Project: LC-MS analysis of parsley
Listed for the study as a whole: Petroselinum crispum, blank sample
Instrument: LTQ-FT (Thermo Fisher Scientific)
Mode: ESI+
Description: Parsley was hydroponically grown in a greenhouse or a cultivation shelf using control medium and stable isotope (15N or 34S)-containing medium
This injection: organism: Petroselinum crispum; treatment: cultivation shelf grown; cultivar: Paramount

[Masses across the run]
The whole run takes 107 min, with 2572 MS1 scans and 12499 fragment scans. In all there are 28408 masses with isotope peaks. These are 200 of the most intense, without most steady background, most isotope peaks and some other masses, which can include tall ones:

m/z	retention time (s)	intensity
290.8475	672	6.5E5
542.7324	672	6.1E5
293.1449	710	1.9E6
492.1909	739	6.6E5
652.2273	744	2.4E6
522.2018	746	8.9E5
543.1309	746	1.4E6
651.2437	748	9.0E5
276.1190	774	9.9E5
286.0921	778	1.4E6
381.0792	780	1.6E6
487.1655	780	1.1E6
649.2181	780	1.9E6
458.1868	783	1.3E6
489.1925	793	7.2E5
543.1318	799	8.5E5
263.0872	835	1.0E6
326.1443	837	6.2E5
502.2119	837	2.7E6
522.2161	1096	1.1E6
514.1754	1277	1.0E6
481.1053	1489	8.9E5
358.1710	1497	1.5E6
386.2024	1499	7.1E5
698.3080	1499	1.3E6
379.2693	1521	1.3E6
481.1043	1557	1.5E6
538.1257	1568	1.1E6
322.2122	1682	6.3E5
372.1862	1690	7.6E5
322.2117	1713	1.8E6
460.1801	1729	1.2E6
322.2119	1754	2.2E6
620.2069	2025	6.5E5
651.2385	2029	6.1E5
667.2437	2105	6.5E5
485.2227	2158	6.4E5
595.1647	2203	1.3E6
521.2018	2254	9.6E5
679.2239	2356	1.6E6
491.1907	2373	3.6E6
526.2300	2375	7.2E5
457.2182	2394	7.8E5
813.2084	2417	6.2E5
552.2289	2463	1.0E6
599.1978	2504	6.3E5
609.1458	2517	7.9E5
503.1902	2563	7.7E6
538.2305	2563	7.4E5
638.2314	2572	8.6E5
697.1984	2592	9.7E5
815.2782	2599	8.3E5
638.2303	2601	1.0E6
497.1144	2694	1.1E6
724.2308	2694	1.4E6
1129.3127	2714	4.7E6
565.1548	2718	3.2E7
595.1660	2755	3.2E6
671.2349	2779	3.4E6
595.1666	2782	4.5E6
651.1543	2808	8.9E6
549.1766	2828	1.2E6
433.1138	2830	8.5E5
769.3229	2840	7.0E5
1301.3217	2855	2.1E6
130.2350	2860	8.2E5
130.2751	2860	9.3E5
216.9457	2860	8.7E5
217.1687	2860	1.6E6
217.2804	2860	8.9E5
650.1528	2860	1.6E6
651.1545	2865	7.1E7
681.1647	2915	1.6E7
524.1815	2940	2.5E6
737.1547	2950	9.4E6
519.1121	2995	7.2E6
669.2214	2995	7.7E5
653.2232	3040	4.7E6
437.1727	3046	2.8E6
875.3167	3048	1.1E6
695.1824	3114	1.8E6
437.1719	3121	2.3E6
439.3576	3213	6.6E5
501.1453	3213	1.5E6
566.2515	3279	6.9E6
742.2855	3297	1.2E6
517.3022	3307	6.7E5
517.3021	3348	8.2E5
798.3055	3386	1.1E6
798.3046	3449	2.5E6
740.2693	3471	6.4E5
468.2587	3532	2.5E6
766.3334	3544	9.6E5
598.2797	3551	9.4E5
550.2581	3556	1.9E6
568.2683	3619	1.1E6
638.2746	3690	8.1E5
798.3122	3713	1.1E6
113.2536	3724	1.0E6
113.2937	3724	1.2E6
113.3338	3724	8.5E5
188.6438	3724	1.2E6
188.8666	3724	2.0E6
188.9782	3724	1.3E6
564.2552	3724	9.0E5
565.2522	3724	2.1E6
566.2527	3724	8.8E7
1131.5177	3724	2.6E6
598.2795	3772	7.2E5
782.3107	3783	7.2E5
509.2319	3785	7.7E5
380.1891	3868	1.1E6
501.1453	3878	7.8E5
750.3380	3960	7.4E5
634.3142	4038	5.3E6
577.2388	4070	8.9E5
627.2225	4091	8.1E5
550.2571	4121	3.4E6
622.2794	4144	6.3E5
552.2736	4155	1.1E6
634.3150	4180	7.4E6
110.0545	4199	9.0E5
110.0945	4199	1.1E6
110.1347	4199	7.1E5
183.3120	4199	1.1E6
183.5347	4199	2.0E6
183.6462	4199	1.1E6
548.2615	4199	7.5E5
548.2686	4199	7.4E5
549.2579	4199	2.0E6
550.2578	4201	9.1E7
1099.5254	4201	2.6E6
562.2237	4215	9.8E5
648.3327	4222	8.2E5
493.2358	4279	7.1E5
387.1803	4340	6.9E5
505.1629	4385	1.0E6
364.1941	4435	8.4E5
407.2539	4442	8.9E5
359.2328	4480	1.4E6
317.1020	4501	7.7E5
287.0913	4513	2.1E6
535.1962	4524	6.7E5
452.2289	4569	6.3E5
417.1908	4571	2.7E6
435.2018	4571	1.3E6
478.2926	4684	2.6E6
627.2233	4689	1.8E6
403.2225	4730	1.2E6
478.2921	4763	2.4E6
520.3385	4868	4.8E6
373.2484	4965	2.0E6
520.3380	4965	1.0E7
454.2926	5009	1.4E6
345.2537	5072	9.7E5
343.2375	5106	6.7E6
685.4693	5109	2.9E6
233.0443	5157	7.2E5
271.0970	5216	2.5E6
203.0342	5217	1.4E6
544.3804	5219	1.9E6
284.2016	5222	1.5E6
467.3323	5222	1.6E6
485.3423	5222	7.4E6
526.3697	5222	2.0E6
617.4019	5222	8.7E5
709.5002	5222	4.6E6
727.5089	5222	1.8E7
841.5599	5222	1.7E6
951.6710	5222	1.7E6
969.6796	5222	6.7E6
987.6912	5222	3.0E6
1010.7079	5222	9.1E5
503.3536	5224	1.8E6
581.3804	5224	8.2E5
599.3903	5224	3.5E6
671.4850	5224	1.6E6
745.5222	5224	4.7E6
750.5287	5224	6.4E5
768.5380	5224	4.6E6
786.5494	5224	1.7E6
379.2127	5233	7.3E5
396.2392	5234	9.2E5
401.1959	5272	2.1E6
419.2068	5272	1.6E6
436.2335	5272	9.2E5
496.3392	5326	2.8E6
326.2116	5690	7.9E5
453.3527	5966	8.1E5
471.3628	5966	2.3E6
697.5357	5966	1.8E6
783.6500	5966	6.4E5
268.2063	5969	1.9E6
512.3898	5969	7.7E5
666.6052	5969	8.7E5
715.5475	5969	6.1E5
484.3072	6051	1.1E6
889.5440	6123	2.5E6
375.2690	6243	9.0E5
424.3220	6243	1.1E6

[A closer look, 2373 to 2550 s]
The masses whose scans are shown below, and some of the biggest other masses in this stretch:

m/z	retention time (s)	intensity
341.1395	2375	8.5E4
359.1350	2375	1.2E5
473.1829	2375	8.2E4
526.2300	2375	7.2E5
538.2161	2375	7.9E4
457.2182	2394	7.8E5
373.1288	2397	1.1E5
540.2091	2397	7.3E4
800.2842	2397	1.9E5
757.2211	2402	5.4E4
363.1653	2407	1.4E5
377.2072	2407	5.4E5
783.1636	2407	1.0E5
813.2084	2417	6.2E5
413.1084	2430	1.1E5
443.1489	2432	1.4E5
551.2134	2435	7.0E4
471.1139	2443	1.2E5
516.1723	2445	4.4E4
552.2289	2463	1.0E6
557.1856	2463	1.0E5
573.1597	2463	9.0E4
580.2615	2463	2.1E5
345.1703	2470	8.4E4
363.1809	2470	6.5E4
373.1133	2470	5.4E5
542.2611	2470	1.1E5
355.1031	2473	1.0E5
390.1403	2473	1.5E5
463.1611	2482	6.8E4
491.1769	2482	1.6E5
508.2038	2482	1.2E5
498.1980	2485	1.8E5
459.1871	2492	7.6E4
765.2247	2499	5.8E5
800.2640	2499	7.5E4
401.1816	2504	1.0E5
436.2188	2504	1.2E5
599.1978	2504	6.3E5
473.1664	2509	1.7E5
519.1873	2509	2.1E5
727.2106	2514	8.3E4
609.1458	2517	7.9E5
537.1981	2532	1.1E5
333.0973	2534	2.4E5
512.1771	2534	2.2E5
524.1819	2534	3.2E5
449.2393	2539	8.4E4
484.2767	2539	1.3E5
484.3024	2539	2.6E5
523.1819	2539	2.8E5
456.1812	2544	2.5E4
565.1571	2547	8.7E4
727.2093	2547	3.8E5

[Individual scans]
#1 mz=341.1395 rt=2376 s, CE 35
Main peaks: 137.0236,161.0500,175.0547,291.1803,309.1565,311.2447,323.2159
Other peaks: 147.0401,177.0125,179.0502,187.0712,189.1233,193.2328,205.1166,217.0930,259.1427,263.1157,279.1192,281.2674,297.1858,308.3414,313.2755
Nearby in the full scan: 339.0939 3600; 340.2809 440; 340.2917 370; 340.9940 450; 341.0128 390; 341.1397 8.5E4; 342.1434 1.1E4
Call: Ion formula probably C20H21O5+. This scan alone may not settle the call. Some main peaks are unassigned, so the spectrum may be mixed.

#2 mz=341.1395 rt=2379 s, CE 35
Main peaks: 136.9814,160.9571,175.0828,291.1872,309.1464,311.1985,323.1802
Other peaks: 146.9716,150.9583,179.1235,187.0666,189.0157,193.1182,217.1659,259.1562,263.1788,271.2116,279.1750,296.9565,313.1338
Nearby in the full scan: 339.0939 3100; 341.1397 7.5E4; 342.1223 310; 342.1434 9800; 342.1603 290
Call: Ion formula probably C20H21O5+. This scan alone may not settle the call. Some main peaks are unassigned, so the spectrum may be mixed.

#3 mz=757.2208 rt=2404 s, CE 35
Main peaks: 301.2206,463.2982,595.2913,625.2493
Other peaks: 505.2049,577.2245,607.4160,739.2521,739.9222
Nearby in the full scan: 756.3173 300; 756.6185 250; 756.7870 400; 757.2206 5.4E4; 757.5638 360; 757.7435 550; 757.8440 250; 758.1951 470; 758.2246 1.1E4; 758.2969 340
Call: Ranked ion formulas (unconfirmed): C28H48NaO18P2+ 0.42. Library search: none.

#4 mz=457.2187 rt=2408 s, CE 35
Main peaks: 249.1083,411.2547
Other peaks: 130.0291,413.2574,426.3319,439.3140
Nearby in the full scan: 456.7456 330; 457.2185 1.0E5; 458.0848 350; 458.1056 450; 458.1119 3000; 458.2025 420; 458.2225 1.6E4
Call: Ranked ion formulas (unconfirmed): C21H33N2O9+ 0.12. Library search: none.

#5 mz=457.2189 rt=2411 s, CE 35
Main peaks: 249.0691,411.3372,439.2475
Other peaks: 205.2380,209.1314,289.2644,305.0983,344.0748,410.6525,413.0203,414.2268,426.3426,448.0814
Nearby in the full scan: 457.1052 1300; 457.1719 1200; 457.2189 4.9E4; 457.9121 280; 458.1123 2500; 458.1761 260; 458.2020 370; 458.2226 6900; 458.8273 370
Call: Ranked ion formulas (unconfirmed): C21H33N2O9+ 0.09. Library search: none.

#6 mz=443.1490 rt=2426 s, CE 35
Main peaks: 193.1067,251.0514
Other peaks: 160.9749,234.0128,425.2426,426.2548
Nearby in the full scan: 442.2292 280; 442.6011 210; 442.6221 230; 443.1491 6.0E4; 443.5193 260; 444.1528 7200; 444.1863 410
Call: Ranked ion formulas (unconfirmed): C19H27N2O8S+ 0.12. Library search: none.

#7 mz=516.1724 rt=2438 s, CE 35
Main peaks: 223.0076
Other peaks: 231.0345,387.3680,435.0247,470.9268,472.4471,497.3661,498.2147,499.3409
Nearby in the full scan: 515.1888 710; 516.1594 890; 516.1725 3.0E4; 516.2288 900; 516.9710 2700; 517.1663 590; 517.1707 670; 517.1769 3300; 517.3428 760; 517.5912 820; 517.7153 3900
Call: Ranked ion formulas (unconfirmed): C22H30NO13+ 0.28. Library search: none.

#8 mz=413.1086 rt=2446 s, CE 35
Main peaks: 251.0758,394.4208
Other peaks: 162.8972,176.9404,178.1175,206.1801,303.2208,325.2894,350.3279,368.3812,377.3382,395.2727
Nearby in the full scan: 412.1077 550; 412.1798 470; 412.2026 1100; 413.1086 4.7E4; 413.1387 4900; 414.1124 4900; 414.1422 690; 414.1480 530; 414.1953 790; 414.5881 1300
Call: Ranked ion formulas (unconfirmed): C18H21O11+ 0.26. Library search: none.

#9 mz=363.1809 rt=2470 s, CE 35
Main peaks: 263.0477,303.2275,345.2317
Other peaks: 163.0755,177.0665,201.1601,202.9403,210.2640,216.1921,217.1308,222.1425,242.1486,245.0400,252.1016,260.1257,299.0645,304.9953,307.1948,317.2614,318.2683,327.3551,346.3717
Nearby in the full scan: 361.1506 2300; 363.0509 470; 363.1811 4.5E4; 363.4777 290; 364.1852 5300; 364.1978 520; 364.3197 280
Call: Ion formula probably C20H27O6+. This scan alone may not settle the call. Some main peaks are unassigned, so the spectrum may be mixed.

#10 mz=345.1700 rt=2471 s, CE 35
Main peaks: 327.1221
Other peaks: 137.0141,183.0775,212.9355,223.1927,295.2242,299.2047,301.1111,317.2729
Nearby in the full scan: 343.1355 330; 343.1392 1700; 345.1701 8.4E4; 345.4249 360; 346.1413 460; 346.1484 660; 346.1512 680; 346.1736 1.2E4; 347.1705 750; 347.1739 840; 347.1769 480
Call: Ion formula probably C20H25O5+. Another ion of the same compound would help confirm this. Some main peaks are unassigned, so the spectrum may be mixed.

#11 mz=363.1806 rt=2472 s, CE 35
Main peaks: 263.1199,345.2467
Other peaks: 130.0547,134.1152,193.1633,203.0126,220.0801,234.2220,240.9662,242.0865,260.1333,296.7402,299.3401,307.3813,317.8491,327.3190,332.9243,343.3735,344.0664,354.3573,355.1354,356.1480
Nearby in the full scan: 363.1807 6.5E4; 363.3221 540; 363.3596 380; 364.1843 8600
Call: Ion formula probably C20H27O6+. This scan alone may not settle the call. Some main peaks are unassigned, so the spectrum may be mixed.

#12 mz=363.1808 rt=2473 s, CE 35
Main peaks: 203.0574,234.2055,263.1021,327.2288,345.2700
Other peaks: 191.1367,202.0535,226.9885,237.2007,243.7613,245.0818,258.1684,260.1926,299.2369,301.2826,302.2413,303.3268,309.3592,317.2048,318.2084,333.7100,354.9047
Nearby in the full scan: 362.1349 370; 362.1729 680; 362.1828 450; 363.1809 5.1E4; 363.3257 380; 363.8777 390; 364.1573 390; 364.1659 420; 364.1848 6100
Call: Ion formula probably C20H27O6+. This scan alone may not settle the call. Some main peaks are unassigned, so the spectrum may be mixed.

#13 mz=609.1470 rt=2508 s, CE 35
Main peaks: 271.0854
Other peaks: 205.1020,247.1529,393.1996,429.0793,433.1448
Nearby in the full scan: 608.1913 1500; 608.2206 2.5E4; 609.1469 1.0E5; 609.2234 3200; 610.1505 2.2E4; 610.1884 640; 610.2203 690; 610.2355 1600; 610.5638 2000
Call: Ranked ion formulas (unconfirmed): C19H30N4NaO17+ 0.09. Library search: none.

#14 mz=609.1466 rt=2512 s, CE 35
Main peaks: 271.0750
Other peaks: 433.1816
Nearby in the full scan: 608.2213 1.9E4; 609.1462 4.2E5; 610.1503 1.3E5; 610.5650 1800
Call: Ion formula probably C27H29O16+. This scan alone may not settle the call. (p = 0.83).
Chance of each structure for C27H28O16 [M+H]+: O=C(O)C1OC(Oc2cc3oc(-c4ccccc4)cc(=O)c3c(O)c2OC2OC(CO)C(O)C(O)C2O)C(O)C(O)C1O (13%) | Apigenin 7-glucuronosyl-glucoside, O=C(O)C1OC(OCC2OC(Oc3cc(O)c4c(=O)cc(-c5ccc(O)cc5)oc4c3)C(O)C(O)C2O)C(O)C(O)C1O (5%) | O=C(OC1OC(CO)C(O)C(O)C1O)C1OC(Oc2cc(O)c3c(=O)cc(-c4ccc(O)cc4)oc3c2)C(O)C(O)C1O (5%) | not listed (77%)
Assigned peaks: m/z 271.0750 C19H11O2+

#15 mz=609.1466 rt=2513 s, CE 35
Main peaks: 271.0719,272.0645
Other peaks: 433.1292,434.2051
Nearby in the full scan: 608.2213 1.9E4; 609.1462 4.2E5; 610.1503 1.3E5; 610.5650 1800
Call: Ion formula probably C27H29O16+. This scan alone may not settle the call. Some main peaks are unassigned, so the spectrum may be mixed.

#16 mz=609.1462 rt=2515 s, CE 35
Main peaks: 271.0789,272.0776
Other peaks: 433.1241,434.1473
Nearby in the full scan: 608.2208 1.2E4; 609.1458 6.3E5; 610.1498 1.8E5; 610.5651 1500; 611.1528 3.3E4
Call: Ion formula probably C27H29O16+. This scan alone may not settle the call.

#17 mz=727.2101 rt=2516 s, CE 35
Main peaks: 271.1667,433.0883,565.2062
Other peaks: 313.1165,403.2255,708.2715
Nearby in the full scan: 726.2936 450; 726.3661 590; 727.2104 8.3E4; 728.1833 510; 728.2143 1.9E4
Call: Ranked ion formulas (unconfirmed): C36H36N2NaO13+ 0.38. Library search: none.

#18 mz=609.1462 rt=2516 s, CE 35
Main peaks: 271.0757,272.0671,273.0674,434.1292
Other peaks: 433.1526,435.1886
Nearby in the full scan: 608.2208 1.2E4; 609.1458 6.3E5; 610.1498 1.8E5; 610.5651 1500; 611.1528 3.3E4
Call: Ion formula probably C27H29O16+. This scan alone may not settle the call. (p = 0.82).
Chance of each structure for C27H28O16 [M+H]+: O=C(O)C1OC(Oc2cc3oc(-c4ccccc4)cc(=O)c3c(O)c2OC2OC(CO)C(O)C(O)C2O)C(O)C(O)C1O (13%) | Apigenin 7-glucuronosyl-glucoside, O=C(O)C1OC(OCC2OC(Oc3cc(O)c4c(=O)cc(-c5ccc(O)cc5)oc4c3)C(O)C(O)C2O)C(O)C(O)C1O (5%) | O=C(OC1OC(CO)C(O)C(O)C1O)C1OC(Oc2cc(O)c3c(=O)cc(-c4ccc(O)cc4)oc3c2)C(O)C(O)C1O (5%) | not listed (77%)
Assigned peaks: m/z 272.0671 C15H12O5+• | m/z 271.0757 C19H11O2+

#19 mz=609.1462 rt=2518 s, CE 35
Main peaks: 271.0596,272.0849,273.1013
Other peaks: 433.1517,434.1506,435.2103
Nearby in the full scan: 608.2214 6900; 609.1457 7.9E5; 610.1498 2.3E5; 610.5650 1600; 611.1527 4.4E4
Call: Ion formula probably C27H29O16+. This scan alone may not settle the call.

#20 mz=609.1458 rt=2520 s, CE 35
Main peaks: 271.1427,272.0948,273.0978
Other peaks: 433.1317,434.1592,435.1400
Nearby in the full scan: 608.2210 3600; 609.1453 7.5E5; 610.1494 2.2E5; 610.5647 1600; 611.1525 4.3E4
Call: Ion formula probably C27H29O16+. This scan alone may not settle the call. Some main peaks are unassigned, so the spectrum may be mixed.

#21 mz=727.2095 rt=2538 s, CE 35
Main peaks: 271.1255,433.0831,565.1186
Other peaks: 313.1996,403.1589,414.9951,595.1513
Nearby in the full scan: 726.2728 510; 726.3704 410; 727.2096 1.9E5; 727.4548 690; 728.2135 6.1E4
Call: Ranked ion formulas (unconfirmed): C36H36N2NaO13+ 0.18. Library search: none.

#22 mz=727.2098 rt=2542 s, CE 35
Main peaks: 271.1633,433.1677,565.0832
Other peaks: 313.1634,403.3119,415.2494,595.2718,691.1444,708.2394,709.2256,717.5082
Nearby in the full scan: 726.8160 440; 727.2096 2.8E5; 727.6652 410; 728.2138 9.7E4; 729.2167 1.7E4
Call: Ranked ion formulas (unconfirmed): C36H36N2NaO13+ 0.27. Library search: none.

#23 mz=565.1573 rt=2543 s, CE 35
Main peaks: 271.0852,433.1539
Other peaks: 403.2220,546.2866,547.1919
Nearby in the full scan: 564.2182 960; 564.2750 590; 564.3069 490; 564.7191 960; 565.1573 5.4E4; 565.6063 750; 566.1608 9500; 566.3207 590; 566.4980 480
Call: The ion is C26H29O14+. This scan alone may not settle the call. Some main peaks are unassigned, so the spectrum may be mixed.

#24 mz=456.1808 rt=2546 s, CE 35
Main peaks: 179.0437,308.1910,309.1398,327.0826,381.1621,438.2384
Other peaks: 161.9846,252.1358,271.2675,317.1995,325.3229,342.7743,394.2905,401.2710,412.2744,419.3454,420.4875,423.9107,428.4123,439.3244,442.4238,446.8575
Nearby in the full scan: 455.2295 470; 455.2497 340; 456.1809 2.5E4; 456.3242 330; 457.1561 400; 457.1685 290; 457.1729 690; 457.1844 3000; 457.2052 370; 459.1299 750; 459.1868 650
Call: No formula scored well. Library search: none.

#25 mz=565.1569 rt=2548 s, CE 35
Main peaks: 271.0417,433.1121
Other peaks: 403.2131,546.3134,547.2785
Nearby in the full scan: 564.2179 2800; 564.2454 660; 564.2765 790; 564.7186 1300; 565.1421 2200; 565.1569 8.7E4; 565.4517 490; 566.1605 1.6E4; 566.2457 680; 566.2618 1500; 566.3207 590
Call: The ion is C26H29O14+. This scan alone may not settle the call.

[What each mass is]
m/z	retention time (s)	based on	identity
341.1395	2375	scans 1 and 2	tentatively C20H21O5+ (the spectrum may be mixed)
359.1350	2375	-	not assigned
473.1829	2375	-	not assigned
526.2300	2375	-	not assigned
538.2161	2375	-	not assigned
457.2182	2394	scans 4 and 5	not assigned
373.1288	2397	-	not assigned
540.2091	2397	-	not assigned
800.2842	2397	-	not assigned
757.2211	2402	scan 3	not assigned
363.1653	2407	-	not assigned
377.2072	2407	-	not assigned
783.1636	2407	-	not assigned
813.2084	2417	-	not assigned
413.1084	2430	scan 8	not assigned
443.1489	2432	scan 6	not assigned
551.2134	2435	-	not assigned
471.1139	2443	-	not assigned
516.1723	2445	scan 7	not assigned
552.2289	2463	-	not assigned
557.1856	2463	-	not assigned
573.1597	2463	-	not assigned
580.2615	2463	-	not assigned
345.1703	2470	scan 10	tentatively C20H25O5+ (the spectrum may be mixed)
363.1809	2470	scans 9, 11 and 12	tentatively C20H27O6+ (the spectrum may be mixed)
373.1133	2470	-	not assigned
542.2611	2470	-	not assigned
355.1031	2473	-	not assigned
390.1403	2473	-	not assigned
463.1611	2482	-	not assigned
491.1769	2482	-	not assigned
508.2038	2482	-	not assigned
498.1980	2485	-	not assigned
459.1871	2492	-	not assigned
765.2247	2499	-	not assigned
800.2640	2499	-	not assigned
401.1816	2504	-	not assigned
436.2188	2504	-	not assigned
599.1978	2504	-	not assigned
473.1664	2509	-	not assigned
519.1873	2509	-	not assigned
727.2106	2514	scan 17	not assigned
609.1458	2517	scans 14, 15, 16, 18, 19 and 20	tentatively C27H29O16+
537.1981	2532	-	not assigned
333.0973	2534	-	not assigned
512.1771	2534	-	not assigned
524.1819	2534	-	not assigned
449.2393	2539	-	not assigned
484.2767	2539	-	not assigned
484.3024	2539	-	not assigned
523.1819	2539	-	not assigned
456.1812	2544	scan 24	not assigned
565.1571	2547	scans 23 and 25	probably C26H29O14+ (the spectrum may be mixed)
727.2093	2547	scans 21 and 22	not assigned